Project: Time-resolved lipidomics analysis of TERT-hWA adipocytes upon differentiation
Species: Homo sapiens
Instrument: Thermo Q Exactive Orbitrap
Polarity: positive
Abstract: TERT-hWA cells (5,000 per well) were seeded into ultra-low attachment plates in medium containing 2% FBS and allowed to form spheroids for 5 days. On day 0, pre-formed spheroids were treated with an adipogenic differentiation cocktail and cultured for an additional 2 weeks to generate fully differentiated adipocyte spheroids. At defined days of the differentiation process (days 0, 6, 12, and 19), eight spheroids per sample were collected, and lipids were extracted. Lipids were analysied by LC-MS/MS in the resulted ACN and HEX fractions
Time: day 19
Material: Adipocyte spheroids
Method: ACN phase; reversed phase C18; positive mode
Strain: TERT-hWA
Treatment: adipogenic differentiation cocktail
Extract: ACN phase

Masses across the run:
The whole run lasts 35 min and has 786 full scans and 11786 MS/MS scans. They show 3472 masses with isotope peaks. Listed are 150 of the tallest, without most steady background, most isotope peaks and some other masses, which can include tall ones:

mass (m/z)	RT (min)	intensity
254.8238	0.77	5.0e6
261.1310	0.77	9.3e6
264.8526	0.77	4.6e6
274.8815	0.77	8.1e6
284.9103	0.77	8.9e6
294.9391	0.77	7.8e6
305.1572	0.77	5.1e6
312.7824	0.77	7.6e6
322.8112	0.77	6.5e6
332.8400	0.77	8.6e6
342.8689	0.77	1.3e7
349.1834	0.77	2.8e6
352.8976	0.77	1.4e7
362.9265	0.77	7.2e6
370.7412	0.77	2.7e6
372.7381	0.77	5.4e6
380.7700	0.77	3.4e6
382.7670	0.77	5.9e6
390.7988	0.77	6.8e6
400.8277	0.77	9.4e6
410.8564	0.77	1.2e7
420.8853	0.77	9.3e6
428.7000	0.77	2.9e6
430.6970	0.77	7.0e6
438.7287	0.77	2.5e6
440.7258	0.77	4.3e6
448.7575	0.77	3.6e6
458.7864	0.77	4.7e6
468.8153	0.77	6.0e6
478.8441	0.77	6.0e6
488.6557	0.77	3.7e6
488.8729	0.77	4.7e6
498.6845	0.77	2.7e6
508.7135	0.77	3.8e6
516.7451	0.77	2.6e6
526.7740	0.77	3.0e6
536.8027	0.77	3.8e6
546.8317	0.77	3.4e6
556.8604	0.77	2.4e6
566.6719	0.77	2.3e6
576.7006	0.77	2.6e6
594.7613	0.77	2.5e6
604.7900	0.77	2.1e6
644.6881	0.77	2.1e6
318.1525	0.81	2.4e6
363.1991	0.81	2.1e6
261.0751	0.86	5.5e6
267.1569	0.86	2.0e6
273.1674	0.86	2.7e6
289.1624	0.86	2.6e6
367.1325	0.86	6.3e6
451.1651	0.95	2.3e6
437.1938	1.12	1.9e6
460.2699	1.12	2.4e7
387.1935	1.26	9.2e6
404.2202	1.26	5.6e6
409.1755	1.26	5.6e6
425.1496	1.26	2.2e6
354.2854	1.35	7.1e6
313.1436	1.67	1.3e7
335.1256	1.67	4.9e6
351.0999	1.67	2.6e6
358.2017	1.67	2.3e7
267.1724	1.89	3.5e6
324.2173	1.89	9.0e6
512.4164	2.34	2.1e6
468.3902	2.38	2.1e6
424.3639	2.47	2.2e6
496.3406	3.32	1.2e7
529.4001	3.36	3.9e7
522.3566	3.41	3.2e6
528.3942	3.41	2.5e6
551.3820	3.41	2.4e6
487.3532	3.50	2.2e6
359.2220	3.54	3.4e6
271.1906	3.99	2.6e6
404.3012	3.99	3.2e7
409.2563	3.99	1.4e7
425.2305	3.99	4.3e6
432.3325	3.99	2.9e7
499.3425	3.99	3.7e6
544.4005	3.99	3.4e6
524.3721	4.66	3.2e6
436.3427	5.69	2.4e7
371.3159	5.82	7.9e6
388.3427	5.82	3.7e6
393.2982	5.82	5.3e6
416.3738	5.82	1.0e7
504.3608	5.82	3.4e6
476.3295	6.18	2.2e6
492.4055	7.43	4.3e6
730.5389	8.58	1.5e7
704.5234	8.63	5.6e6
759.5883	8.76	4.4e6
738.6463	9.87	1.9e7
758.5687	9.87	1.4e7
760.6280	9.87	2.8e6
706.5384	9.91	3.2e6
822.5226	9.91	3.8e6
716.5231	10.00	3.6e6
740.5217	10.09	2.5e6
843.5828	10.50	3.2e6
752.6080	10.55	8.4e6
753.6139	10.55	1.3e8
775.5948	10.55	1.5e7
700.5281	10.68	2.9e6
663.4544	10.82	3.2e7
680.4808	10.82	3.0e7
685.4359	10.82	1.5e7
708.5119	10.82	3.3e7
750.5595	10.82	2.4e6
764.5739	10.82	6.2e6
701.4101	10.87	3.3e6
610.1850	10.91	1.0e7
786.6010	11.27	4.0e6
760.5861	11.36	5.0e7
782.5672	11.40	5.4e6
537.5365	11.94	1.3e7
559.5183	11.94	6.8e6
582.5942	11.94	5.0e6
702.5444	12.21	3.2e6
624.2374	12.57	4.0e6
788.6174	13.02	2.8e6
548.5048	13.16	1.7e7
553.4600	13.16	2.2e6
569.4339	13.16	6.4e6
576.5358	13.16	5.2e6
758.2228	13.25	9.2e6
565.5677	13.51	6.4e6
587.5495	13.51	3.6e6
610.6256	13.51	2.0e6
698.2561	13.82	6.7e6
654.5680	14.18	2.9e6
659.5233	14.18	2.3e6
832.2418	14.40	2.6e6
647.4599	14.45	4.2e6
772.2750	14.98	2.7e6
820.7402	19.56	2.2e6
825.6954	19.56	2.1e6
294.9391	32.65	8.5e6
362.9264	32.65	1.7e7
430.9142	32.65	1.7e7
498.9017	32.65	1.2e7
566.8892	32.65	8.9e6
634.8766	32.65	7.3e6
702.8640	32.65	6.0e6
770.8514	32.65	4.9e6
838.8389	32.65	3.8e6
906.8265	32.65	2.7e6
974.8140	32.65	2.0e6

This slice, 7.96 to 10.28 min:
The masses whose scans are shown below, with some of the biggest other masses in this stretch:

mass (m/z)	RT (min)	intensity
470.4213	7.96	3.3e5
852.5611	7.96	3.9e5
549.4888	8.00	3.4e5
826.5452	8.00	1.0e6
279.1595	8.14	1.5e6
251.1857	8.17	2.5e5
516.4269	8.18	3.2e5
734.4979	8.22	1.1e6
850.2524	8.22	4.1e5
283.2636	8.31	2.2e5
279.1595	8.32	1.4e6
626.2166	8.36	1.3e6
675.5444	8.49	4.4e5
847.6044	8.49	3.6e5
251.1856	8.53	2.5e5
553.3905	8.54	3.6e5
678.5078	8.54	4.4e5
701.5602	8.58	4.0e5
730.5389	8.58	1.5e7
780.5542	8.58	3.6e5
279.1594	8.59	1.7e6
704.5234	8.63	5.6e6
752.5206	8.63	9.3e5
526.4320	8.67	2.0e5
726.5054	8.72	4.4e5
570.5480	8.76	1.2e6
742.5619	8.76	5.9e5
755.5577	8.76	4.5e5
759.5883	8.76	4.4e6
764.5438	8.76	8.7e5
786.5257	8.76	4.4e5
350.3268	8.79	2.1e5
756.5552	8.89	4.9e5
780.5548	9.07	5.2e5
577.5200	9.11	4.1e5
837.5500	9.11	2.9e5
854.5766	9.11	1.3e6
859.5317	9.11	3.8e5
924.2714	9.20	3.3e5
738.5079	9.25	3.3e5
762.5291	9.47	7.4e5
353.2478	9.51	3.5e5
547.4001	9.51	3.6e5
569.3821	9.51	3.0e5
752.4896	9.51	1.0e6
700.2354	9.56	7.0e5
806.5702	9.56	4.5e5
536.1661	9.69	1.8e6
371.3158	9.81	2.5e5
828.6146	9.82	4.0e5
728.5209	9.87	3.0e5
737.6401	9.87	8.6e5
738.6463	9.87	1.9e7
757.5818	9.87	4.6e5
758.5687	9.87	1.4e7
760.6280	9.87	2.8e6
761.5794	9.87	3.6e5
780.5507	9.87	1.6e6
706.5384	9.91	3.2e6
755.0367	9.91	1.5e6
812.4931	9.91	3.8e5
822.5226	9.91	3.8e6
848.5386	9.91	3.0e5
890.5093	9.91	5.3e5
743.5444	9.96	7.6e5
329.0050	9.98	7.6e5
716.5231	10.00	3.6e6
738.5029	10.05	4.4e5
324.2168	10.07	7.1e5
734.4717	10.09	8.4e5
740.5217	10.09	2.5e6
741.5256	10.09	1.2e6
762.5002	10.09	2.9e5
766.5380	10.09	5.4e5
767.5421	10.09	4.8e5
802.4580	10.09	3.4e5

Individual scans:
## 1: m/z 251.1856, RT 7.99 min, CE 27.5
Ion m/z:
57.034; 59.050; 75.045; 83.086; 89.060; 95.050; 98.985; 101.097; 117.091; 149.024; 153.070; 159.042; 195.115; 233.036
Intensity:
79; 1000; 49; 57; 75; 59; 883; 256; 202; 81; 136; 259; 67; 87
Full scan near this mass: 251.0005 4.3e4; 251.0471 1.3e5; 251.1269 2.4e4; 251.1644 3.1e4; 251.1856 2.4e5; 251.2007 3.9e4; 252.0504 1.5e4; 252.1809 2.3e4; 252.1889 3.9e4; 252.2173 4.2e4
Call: Likely formula C12H26O5 ([M+H]+, ion C12H27O5+). Estimated probability 0.98. Likely class: Organooxygen compounds.
Annotated peaks: 57.034: C3H5O+; 59.050: C3H7O+ (C9H20O4 lost); 75.045: C3H7O2+ (C9H20O3 lost); 83.086: C6H11+; 89.060: C4H9O2+ (C8H18O3 lost); 95.050: C6H7O+; 101.097: C6H13O+ (C6H14O4 lost); 117.091: C6H13O2+ (C6H14O3 lost)
Possible structures for C12H26O5 [M+H]+ (probability): Tetrapropylene glycol, CC(O)COC(C)COC(C)COC(C)CO, p=31%; 1-[2-[2-(2-hydroxypropoxy)propoxy]propoxy]propan-2-ol, CC(O)COCC(C)OCC(C)OCC(C)O, p=6%; 3-[3-[3-(3-hydroxypropoxy)propoxy]propoxy]propan-1-ol, OCCCOCCCOCCCOCCCO, p=5%; CC(O)COC(C)COCC(C)OCC(C)O, p=3%; not listed, p=55%

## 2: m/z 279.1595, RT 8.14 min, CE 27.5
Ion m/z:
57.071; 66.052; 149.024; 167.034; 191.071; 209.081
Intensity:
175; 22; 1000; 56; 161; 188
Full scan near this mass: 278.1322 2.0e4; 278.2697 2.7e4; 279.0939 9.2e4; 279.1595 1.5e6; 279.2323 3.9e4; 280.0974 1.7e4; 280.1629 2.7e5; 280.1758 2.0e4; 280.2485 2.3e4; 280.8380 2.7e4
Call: Likely formula C16H22O4 ([M+H]+, ion C16H23O4+). Estimated probability 0.96. Likely class: Benzene and substituted derivatives.
Annotated peaks: 57.071: C4H9+; 149.024: C8H5O3+ (C8H18O lost); 167.034: C8H7O4+ (C8H16 lost); 191.071: C11H11O3+ (C5H12O lost); 209.081: C11H13O4+ (C5H10 lost)
Possible structures for C16H22O4 [M+H]+ (probability): 2-O-pentan-2-yl 1-O-propyl benzene-1,2-dicarboxylate, CCCOC(=O)c1ccccc1C(=O)OC(C)CCC, p=6%; Dibutyl phthalate, CCCCOC(=O)c1ccccc1C(=O)OCCCC, p=4%; Diisobutyl phthalate, CC(C)COC(=O)c1ccccc1C(=O)OCC(C)C, p=3%; not listed, p=87%

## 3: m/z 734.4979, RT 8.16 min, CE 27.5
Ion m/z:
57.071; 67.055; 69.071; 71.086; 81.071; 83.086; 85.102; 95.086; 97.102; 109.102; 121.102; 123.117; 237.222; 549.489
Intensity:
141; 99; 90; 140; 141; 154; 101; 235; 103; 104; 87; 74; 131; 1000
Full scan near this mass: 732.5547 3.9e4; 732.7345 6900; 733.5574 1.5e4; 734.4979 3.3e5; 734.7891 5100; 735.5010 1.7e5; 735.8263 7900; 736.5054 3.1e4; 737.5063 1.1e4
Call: Fragments are those of a phosphatidylserine. Mass fits PS 32:1, C38H72NO10P, as [M+H]+.
Annotated peaks: 57.071: C4H9+; 67.055: C5H7+; 69.071: C5H9+; 71.086: C5H11+; 81.071: C6H9+; 83.086: C6H11+; 85.102: C6H13+; 95.086: C7H11+; 97.102: C7H13+; 109.102: C8H13+; 121.102: C9H13+; 123.117: C9H15+; 237.222: C16H29O+; 549.489: C35H65O4+ (C3H8NO6P lost)

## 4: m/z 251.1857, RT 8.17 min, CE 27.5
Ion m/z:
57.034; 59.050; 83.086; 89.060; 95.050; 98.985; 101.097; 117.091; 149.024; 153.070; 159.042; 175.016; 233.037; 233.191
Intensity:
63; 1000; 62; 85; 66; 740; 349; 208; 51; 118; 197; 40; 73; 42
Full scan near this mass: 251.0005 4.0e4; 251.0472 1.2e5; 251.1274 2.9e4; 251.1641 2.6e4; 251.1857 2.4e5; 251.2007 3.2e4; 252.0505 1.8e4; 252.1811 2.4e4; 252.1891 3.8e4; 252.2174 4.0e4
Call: Likely formula C12H26O5 ([M+H]+, ion C12H27O5+). Estimated probability 0.98. Likely class: Organooxygen compounds.
Annotated peaks: 57.034: C3H5O+; 59.050: C3H7O+ (C9H20O4 lost); 83.086: C6H11+; 89.060: C4H9O2+ (C8H18O3 lost); 95.050: C6H7O+; 101.097: C6H13O+ (C6H14O4 lost); 117.091: C6H13O2+ (C6H14O3 lost)
Possible structures for C12H26O5 [M+H]+ (probability): Tetrapropylene glycol, CC(O)COC(C)COC(C)COC(C)CO, p=31%; 1-[2-[2-(2-hydroxypropoxy)propoxy]propoxy]propan-2-ol, CC(O)COCC(C)OCC(C)OCC(C)O, p=6%; 3-[3-[3-(3-hydroxypropoxy)propoxy]propoxy]propan-1-ol, OCCCOCCCOCCCOCCCO, p=5%; CC(O)COC(C)COCC(C)OCC(C)O, p=3%; not listed, p=55%

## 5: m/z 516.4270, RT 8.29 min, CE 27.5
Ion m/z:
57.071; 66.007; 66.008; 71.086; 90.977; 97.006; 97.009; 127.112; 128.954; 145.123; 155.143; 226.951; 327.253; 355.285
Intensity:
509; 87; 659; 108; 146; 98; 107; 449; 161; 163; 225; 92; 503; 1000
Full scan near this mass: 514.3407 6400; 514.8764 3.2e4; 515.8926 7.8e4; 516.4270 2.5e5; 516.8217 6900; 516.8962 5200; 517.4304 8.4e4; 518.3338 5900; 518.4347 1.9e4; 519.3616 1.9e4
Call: Likely formula C29H54O6 ([M+NH4]+, ion C29H58NO6+). Estimated probability 0.94. Likely class: Glycerolipids.
Annotated peaks: 57.071: C4H9+; 71.086: C5H11+; 127.112: C8H15O+; 145.123: C8H17O2+; 155.143: C10H19O+; 327.253: C19H35O4+ (C10H23NO2 lost); 355.285: C21H39O4+ (C8H19NO2 lost)

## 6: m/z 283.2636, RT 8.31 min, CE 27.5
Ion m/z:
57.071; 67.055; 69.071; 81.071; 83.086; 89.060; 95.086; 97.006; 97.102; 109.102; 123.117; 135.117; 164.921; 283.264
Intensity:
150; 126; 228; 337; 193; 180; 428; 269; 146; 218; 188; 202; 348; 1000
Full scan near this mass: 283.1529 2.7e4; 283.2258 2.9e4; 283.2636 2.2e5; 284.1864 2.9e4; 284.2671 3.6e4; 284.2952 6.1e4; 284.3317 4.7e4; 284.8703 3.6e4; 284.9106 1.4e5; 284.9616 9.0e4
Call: Likely formula C18H34O2 ([M+H]+, ion C18H35O2+). Estimated probability 0.91.
Annotated peaks: 57.071: C4H9+; 67.055: C5H7+; 69.071: C5H9+; 81.071: C6H9+; 83.086: C6H11+; 95.086: C7H11+ (C11H24O2 lost); 97.102: C7H13+ (C11H22O2 lost); 109.102: C8H13+ (C10H22O2 lost); 123.117: C9H15+ (C9H20O2 lost); 135.117: C10H15+; 283.264: C18H35O2+ precursor

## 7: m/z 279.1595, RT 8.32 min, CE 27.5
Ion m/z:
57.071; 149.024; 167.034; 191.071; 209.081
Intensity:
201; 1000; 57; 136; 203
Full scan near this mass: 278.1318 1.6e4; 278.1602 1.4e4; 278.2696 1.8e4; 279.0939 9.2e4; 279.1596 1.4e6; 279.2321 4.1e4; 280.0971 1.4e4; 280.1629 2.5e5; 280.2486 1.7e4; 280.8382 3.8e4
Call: Likely formula C16H22O4 ([M+H]+, ion C16H23O4+). Estimated probability 0.96. Likely class: Benzene and substituted derivatives.
Annotated peaks: 57.071: C4H9+; 149.024: C8H5O3+ (C8H18O lost); 167.034: C8H7O4+ (C8H16 lost); 191.071: C11H11O3+ (C5H12O lost); 209.081: C11H13O4+ (C5H10 lost)
Possible structures for C16H22O4 [M+H]+ (probability): 2-O-pentan-2-yl 1-O-propyl benzene-1,2-dicarboxylate, CCCOC(=O)c1ccccc1C(=O)OC(C)CCC, p=6%; Dibutyl phthalate, CCCCOC(=O)c1ccccc1C(=O)OCCCC, p=4%; Diisobutyl phthalate, CC(C)COC(=O)c1ccccc1C(=O)OCC(C)C, p=3%; not listed, p=87%

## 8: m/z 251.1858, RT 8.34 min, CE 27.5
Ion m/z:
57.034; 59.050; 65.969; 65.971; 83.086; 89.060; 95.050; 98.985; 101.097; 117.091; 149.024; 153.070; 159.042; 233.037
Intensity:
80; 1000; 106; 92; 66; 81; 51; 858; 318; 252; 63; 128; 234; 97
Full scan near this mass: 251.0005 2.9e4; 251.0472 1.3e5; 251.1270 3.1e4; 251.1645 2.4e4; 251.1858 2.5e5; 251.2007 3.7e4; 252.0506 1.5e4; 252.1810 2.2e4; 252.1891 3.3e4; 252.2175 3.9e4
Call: Likely formula C12H26O5 ([M+H]+, ion C12H27O5+). Estimated probability 0.98.
Annotated peaks: 57.034: C3H5O+; 59.050: C3H7O+ (C9H20O4 lost); 83.086: C6H11+; 89.060: C4H9O2+ (C8H18O3 lost); 95.050: C6H7O+; 101.097: C6H13O+ (C6H14O4 lost); 117.091: C6H13O2+ (C6H14O3 lost)
Possible structures for C12H26O5 [M+H]+ (probability): Tetrapropylene glycol, CC(O)COC(C)COC(C)COC(C)CO, p=31%; 1-[2-[2-(2-hydroxypropoxy)propoxy]propoxy]propan-2-ol, CC(O)COCC(C)OCC(C)OCC(C)O, p=6%; 3-[3-[3-(3-hydroxypropoxy)propoxy]propoxy]propan-1-ol, OCCCOCCCOCCCOCCCO, p=5%; CC(O)COC(C)COCC(C)OCC(C)O, p=3%; not listed, p=55%

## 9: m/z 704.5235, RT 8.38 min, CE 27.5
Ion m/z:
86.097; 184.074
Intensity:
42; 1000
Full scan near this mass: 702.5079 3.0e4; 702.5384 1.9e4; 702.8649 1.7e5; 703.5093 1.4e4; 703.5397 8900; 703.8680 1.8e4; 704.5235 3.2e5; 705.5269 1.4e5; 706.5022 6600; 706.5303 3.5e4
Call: Lipid PC 30:1 (C38H74NO8P, [M+H]+); chains and positions are not fixed. Estimated probability 0.99.
Annotated peaks: 86.097: C5H12N+; 184.074: C5H15NO4P+

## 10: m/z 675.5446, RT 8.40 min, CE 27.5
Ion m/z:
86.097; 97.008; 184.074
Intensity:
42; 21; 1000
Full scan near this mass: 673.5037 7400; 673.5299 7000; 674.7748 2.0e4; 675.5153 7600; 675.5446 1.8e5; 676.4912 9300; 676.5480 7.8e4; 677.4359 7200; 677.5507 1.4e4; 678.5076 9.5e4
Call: Likely formula C37H75N2O6P ([M+H]+, ion C37H76N2O6P+). Estimated probability 0.96.
Annotated peaks: 86.097: C5H12N+; 184.074: C5H15NO4P+

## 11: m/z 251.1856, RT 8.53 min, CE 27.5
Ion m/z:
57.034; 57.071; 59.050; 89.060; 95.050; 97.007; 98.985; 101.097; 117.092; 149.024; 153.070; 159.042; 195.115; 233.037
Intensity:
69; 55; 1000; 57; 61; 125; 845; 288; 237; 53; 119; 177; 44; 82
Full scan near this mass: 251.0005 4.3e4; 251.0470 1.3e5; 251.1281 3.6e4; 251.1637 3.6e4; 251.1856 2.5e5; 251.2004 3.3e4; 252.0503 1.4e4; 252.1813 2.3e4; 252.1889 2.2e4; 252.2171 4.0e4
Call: Likely formula C12H26O5 ([M+H]+, ion C12H27O5+). Estimated probability 0.97. Likely class: Organooxygen compounds.
Annotated peaks: 57.034: C3H5O+; 57.071: C4H9+ (C8H18O5 lost); 59.050: C3H7O+ (C9H20O4 lost); 89.060: C4H9O2+ (C8H18O3 lost); 95.050: C6H7O+; 101.097: C6H13O+ (C6H14O4 lost); 117.092: C6H13O2+ (C6H14O3 lost)
Possible structures for C12H26O5 [M+H]+ (probability): Tetrapropylene glycol, CC(O)COC(C)COC(C)COC(C)CO, p=31%; 1-[2-[2-(2-hydroxypropoxy)propoxy]propoxy]propan-2-ol, CC(O)COCC(C)OCC(C)OCC(C)O, p=6%; 3-[3-[3-(3-hydroxypropoxy)propoxy]propoxy]propan-1-ol, OCCCOCCCOCCCOCCCO, p=5%; CC(O)COC(C)COCC(C)OCC(C)O, p=3%; not listed, p=55%

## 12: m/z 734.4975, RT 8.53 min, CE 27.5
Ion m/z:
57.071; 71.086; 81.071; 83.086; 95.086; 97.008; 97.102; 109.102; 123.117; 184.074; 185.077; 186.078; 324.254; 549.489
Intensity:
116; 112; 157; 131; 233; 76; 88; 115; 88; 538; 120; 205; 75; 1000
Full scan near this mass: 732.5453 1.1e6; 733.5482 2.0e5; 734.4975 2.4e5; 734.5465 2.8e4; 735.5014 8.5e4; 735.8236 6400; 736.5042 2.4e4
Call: PS 32:1, C38H72NO10P, [M+H]+; phosphatidylserine by its class-specific fragments.
Annotated peaks: 57.071: C4H9+; 71.086: C5H11+; 81.071: C6H9+; 83.086: C6H11+; 95.086: C7H11+; 97.102: C7H13+; 109.102: C8H13+; 123.117: C9H15+; 324.254: C19H34NO3+; 549.489: C35H65O4+ (C3H8NO6P lost)

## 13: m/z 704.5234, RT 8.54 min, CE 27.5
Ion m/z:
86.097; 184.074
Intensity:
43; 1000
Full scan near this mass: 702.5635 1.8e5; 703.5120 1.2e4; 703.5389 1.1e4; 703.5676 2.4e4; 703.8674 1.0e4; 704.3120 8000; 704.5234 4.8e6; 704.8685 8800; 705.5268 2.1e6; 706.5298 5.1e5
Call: Lipid PC 30:1 (C38H74NO8P, [M+H]+); chains and positions are not fixed. Estimated probability 0.99.
Annotated peaks: 86.097: C5H12N+; 184.074: C5H15NO4P+

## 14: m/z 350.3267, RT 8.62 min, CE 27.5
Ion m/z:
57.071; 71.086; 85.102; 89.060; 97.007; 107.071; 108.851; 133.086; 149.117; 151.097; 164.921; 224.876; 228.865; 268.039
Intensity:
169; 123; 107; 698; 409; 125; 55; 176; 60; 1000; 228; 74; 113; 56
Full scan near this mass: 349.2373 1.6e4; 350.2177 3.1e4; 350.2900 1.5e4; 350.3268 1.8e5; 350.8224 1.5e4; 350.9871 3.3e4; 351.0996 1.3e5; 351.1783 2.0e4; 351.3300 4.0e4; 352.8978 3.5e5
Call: Likely formula C19H40O4 ([M+NH4]+, ion C19H44NO4+). Estimated probability 0.92. Likely class: Organooxygen compounds.
Annotated peaks: 57.071: C4H9+; 71.086: C5H11+; 85.102: C6H13+; 107.071: C4H11O3+; 149.117: C7H17O3+; 151.097: C6H15O4+ (C13H29N lost)
Possible structures for C19H40O4 [M+NH4]+ (probability): 2-[2-(2-tridecoxyethoxy)ethoxy]ethanol, CCCCCCCCCCCCCOCCOCCOCCO, p=49%; 2-[2-(2-tridecan-2-yloxyethoxy)ethoxy]ethanol, CCCCCCCCCCCC(C)OCCOCCOCCO, p=5%; not listed, p=46%

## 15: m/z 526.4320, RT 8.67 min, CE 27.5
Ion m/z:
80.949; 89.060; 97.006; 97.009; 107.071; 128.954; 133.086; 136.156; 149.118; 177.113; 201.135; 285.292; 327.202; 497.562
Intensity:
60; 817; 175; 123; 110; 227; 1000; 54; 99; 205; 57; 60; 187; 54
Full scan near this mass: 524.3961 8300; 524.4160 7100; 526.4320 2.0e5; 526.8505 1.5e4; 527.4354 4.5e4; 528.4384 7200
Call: Likely formula C27H56O8 ([M+NH4]+, ion C27H60NO8+). Estimated probability 0.90.
Annotated peaks: 107.071: C4H11O3+; 149.118: C7H17O3+; 327.202: C14H31O8+ (C13H29N lost)
Possible structures for C27H56O8 [M+NH4]+ (probability): CCCCCCCCCCCCCOCCOCCOCCOCCOCCOCCOCCO, p=27%; CC(C)CCCCCCCCCCOCCOCCOCCOCCOCCOCCOCCO, p=7%; CCCCCCCCCCCC(C)OCCOCCOCCOCCOCCOCCOCCO (in silico), p=4%; not listed, p=62%

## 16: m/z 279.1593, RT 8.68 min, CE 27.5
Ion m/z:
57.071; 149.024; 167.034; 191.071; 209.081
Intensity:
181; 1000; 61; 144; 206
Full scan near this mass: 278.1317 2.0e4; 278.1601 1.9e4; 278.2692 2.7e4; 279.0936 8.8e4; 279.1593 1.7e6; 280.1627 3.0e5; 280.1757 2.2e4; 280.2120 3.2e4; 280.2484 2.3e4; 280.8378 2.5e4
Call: Likely formula C16H22O4 ([M+H]+, ion C16H23O4+). Estimated probability 0.96. Likely class: Benzene and substituted derivatives.
Annotated peaks: 57.071: C4H9+; 149.024: C8H5O3+ (C8H18O lost); 167.034: C8H7O4+ (C8H16 lost); 191.071: C11H11O3+ (C5H12O lost); 209.081: C11H13O4+ (C5H10 lost)
Possible structures for C16H22O4 [M+H]+ (probability): 2-O-pentan-2-yl 1-O-propyl benzene-1,2-dicarboxylate, CCCOC(=O)c1ccccc1C(=O)OC(C)CCC, p=6%; Dibutyl phthalate, CCCCOC(=O)c1ccccc1C(=O)OCCCC, p=4%; Diisobutyl phthalate, CC(C)COC(=O)c1ccccc1C(=O)OCC(C)C, p=3%; not listed, p=87%

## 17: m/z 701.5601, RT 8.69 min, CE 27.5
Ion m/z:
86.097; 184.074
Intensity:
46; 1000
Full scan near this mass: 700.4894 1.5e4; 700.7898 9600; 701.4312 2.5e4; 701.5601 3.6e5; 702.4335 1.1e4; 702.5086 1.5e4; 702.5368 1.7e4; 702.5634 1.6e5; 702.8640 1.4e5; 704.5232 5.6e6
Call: SM 34:2;O2, C39H77N2O6P, [M+H]+; sphingomyelin by its class-specific fragments.
Annotated peaks: 86.097: C5H12N+; 184.074: C5H15NO4P+

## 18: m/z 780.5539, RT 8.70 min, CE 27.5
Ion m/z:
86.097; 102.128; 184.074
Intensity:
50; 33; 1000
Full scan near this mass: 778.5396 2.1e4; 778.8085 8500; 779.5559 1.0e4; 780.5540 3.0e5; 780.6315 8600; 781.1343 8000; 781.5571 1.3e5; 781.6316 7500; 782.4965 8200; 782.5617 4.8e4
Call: PC 36:5, C44H78NO8P, [M+H]+; phosphatidylcholine by its class-specific fragments.
Annotated peaks: 86.097: C5H12N+; 184.074: C5H15NO4P+

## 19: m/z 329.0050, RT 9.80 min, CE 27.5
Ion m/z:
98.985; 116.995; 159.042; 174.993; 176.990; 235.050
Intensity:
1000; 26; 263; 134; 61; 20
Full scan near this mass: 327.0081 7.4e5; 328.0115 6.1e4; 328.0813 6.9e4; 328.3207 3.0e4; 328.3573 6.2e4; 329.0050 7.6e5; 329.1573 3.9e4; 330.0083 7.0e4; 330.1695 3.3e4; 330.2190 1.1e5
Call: Ion formula probably C9H19Cl3O4P+. The selected precursor is its M+2 isotope peak.

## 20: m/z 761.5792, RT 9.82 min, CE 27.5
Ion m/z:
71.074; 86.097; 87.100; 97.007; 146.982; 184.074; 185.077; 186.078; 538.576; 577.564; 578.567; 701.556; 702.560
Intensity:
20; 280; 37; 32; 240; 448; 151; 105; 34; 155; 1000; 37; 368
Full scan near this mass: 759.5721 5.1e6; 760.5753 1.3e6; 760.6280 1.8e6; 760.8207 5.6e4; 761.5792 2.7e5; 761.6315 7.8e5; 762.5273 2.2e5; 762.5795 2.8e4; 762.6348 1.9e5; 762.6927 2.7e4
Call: Ion formula probably C41H82N2O8P+. This ion alone may not settle the call. Estimated probability 0.80. The spectrum may be mixed.
Annotated peaks: 86.097: C5H12N+; 184.074: C5H15NO4P+

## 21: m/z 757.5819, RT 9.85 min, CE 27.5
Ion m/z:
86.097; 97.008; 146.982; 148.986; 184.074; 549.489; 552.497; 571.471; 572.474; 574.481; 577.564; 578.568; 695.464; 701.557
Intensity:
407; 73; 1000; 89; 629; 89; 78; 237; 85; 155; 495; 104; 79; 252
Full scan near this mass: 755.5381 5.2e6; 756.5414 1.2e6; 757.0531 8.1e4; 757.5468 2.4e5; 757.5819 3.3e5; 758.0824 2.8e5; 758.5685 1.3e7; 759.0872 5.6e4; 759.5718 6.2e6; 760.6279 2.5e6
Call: Reads as multiply charged ion. This ion alone may not settle the call. Estimated probability 0.90.

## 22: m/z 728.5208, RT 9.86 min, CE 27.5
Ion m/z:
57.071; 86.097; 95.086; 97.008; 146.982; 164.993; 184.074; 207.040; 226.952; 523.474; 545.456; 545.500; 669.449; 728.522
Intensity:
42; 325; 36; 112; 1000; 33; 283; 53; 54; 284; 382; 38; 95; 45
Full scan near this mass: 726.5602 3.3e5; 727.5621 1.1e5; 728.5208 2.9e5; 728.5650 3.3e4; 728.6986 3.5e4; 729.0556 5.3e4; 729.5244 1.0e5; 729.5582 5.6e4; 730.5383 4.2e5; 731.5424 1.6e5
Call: Likely formula C38H76NO8P ([M+Na]+, ion C38H76NNaO8P+). Estimated probability 0.90. Likely class: Glycerophospholipids.
Annotated peaks: 57.071: C4H9+; 86.097: C5H12N+; 146.982: C2H5NaO4P+; 207.040: C5H13NaO5P+; 523.474: C33H63O4+; 545.456: C33H62NaO4+ (C5H14NO4P lost); 669.449: C35H67NaO8P+ (C3H9N lost); 728.522: C38H76NNaO8P+ precursor

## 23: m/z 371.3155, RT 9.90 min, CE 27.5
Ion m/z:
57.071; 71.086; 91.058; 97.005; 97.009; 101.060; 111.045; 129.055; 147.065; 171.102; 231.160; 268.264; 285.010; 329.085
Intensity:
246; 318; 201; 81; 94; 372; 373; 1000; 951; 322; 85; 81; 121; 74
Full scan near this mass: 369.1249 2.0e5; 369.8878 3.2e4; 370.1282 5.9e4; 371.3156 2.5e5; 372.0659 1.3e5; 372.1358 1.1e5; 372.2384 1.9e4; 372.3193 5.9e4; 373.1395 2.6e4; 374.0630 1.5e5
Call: Likely Di(2-ethylhexyl) adipate, CCCCC(CC)COC(=O)CCCCC(=O)OCC(CC)CCCC (C22H42O4, [M+H]+). Estimated probability 0.85. Likely class: Fatty Acyls.
Annotated peaks: 57.071: C4H9+ from *CCCC; 71.086: C5H11+; 101.060: C5H9O2+; 111.045: C6H7O2+; 129.055: C6H9O3+; 147.065: C6H11O4+; 171.102: C9H15O3+; 231.160: C12H23O4+ (C10H20 lost)
Possible structures for C22H42O4 [M+H]+ (probability): Di(2-ethylhexyl) adipate, CCCCC(CC)COC(=O)CCCCC(=O)OCC(CC)CCCC, p=85%; not listed, p=15%

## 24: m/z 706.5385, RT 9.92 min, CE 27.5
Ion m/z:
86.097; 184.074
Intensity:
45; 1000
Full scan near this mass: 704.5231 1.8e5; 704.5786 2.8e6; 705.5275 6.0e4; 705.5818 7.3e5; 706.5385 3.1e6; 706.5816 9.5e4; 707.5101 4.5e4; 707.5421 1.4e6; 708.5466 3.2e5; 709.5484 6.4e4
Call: Appears at about the same time as scan 22, and together they fit one molecule, C38H76NO8P, as [M+Na]+ there and [M+H]+ here. Lipid PC 30:0 (C38H76NO8P, [M+H]+); chains and positions are not fixed. Estimated probability 0.93.
Annotated peaks: 86.097: C5H12N+; 184.074: C5H15NO4P+

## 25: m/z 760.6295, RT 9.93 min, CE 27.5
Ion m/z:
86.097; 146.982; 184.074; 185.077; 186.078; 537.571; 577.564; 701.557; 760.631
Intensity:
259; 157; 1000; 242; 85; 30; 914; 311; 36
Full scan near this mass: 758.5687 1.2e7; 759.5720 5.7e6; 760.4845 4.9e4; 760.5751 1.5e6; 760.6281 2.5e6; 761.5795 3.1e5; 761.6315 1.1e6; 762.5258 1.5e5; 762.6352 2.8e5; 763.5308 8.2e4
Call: Losses from the precursor: C3H9N to 701.557. Low-mass fragments fit 86.097 C5H12N+.

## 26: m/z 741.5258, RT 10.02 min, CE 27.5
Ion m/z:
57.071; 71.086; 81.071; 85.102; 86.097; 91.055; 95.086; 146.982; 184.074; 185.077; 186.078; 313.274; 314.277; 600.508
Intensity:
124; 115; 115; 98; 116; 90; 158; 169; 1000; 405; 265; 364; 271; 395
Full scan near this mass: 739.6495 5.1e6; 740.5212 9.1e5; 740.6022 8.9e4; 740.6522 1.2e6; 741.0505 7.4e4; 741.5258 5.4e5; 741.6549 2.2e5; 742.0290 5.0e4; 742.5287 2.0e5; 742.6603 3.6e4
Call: Composition C41H75NO8P+; not identified further. Estimated probability 0.98. Likely class: Glycerophospholipids. The selected precursor is its M+1 isotope peak.

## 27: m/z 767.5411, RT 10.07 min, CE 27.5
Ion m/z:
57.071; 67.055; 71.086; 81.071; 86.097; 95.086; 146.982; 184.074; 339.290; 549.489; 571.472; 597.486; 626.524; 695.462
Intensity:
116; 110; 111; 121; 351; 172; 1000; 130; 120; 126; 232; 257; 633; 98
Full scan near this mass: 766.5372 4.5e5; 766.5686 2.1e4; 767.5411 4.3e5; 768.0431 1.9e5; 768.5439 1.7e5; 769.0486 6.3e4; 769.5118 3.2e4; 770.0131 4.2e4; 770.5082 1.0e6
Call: Composition C43H77NO8P+; not identified further. Estimated probability 0.95. Likely class: Glycerophospholipids. The selected precursor is its M+1 isotope peak.

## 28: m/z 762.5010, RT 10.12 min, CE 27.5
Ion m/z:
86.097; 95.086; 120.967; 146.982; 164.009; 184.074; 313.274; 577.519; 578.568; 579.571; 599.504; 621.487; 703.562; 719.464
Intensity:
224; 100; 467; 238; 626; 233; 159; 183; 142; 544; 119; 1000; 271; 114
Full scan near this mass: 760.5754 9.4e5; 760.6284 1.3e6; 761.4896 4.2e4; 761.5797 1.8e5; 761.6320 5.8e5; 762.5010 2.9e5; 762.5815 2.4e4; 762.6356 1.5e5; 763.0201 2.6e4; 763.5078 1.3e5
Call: Low-mass fragments fit 95.086 C7H11+, 86.097 C5H12N+.

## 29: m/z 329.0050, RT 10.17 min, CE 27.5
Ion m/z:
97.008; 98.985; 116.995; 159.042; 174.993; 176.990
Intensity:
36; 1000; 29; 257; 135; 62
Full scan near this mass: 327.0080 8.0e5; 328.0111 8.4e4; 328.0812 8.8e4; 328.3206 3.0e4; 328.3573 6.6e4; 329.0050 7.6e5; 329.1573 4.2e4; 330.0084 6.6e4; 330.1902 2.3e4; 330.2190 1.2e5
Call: Ion formula probably C9H19Cl3O4P+. The selected precursor is its M+2 isotope peak.

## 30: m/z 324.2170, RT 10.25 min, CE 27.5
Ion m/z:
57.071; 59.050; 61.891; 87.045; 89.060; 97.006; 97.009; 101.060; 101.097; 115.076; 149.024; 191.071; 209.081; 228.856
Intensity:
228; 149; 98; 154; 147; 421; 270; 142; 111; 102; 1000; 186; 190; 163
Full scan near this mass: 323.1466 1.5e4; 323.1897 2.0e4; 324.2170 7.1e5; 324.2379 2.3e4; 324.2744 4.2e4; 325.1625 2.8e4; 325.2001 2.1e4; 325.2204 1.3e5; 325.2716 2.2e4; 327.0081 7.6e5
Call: Likely formula C18H26O4 ([M+NH4]+, ion C18H30NO4+). Estimated probability 0.84. Likely class: Benzene and substituted derivatives.
Annotated peaks: 57.071: C4H9+; 59.050: C3H7O+; 87.045: C4H7O2+; 101.060: C5H9O2+; 101.097: C6H13O+; 115.076: C6H11O2+; 149.024: C8H5O3+; 209.081: C11H13O4+ (C7H17N lost)
Possible structures for C18H26O4 [M+NH4]+ (probability): 2-O-heptyl 1-O-propyl benzene-1,2-dicarboxylate, CCCCCCCOC(=O)c1ccccc1C(=O)OCCC, p=12%; 2-O-heptan-2-yl 1-O-propyl benzene-1,2-dicarboxylate, CCCCCC(C)OC(=O)c1ccccc1C(=O)OCCC, p=6%; CCCOC(=O)c1ccccc1C(=O)OC(C(C)C)C(C)C, p=4%; 2-O-heptan-3-yl 1-O-propyl benzene-1,2-dicarboxylate, CCCCC(CC)OC(=O)c1ccccc1C(=O)OCCC, p=4%; CCCOC(=O)c1ccccc1C(=O)OC(C)CCC(C)C, p=3%; not listed, p=71%

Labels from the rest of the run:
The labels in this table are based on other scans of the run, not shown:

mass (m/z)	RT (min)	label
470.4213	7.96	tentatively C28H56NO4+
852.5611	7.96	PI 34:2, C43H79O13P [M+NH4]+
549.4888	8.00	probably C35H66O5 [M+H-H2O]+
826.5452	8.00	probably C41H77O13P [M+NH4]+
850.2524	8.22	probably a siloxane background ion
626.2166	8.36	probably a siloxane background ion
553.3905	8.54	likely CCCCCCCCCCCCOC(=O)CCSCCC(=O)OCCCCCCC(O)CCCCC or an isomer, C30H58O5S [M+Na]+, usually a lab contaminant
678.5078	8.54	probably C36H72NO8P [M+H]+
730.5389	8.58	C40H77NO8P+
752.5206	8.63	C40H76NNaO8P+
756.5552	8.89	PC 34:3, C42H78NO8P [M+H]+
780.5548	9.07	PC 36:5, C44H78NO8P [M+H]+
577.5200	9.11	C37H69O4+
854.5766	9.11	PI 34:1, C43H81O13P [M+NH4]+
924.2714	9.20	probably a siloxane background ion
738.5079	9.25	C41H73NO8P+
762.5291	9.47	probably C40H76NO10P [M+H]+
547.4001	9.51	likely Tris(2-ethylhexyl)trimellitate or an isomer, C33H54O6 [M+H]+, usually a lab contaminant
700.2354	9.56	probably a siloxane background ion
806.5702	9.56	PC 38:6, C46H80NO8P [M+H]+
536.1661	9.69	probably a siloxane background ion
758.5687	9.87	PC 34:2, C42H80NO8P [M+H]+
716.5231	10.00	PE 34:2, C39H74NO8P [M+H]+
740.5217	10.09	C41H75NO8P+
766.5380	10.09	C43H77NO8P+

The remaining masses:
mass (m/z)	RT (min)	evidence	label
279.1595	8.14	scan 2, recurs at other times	probably C16H22O4 [M+H]+ (perhaps background, or a peak's tail)
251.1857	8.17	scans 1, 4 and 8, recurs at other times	probably C12H26O5 [M+H]+ (perhaps background, or a peak's tail)
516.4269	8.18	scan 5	probably C29H54O6 [M+NH4]+
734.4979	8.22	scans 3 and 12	PS 32:1, C38H72NO10P [M+H]+
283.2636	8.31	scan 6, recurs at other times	probably C18H34O2 [M+H]+ (perhaps background, or a peak's tail)
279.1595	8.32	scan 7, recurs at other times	probably C16H22O4 [M+H]+ (perhaps background, or a peak's tail)
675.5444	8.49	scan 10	probably C37H75N2O6P [M+H]+
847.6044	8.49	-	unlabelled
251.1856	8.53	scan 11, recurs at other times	probably C12H26O5 [M+H]+ (perhaps background, or a peak's tail)
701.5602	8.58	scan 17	SM 34:2;O2, C39H77N2O6P [M+H]+
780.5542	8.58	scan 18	PC 36:5, C44H78NO8P [M+H]+
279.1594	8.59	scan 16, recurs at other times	probably C16H22O4 [M+H]+ (perhaps background, or a peak's tail)
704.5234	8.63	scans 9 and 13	PC 30:1, C38H74NO8P [M+H]+
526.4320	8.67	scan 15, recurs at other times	probably C27H56O8 [M+NH4]+ (perhaps background, or a peak's tail)
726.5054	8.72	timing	probably [M+Na]+ of the molecule that gives 704.5234 (PC 30:1)
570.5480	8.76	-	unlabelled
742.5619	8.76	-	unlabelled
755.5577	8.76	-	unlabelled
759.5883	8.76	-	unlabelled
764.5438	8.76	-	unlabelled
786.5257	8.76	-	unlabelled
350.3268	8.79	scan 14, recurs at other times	probably C19H40O4 [M+NH4]+ (perhaps background, or a peak's tail)
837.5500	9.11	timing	probably [M+H]+ of the molecule that gives 854.5766 (PI 34:1)
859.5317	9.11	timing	probably [M+Na]+ of the molecule that gives 854.5766 (PI 34:1)
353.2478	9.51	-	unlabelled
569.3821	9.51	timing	probably [M+Na]+ of the molecule that gives 547.4001 (likely Tris(2-ethylhexyl)trimellitate or an isomer), usually a lab contaminant
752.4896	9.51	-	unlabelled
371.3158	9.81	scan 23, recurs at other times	likely Di(2-ethylhexyl) adipate, C22H42O4 [M+H]+, usually a lab contaminant (perhaps background, or a peak's tail)
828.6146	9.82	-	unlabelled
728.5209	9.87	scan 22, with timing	probably [M+Na]+ of the molecule that gives 706.5384 (PC 30:0)
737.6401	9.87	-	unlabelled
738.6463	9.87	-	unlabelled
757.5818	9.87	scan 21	probably a multiply charged ion
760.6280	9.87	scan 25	unlabelled
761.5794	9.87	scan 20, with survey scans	probably an isotope peak of 758.5687, and not the ion that its scan alone suggests
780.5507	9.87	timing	probably [M+Na]+ of the molecule that gives 758.5687 (PC 34:2)
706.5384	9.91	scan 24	PC 30:0, C38H76NO8P [M+H]+
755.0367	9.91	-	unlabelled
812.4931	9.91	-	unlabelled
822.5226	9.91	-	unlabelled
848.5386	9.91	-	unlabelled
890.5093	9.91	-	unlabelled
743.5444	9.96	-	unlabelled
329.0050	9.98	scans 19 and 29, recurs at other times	perhaps an isotope peak of C9H19Cl3O4P+ (perhaps background, or a peak's tail)
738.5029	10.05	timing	probably [M+Na]+ of the molecule that gives 716.5231 (PE 34:2)
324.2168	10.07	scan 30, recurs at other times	probably C18H26O4 [M+NH4]+ (perhaps background, or a peak's tail)
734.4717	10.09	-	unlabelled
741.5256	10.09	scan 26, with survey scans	probably an isotope peak of 740.5217
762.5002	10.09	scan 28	unlabelled
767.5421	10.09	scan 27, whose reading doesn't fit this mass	unlabelled
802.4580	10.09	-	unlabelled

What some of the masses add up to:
- At 8.63 min, 2 masses probably come from one molecule, PC 30:1 (C38H74NO8P): 704.5234 [M+H]+ and 726.5054 [M+Na]+.
- At 9.11 min, 3 masses probably come from one molecule, PI 34:1 (C43H81O13P): 854.5766 [M+NH4]+, 837.5500 [M+H]+ and 859.5317 [M+Na]+.
- At 9.51 min, 2 masses probably come from one molecule, likely Tris(2-ethylhexyl)trimellitate or an isomer (C33H54O6), usually a lab contaminant: 547.4001 [M+H]+ and 569.3821 [M+Na]+.
- At 9.87 min, 2 masses probably come from one molecule, PC 34:2 (C42H80NO8P): 758.5687 [M+H]+ and 780.5507 [M+Na]+.
- At 9.91 min, 2 masses probably come from one molecule, PC 30:0 (C38H76NO8P): 706.5384 [M+H]+ and 728.5209 [M+Na]+.
- At 10.00 min, 2 masses probably come from one molecule, PE 34:2 (C39H74NO8P): 716.5231 [M+H]+ and 738.5029 [M+Na]+.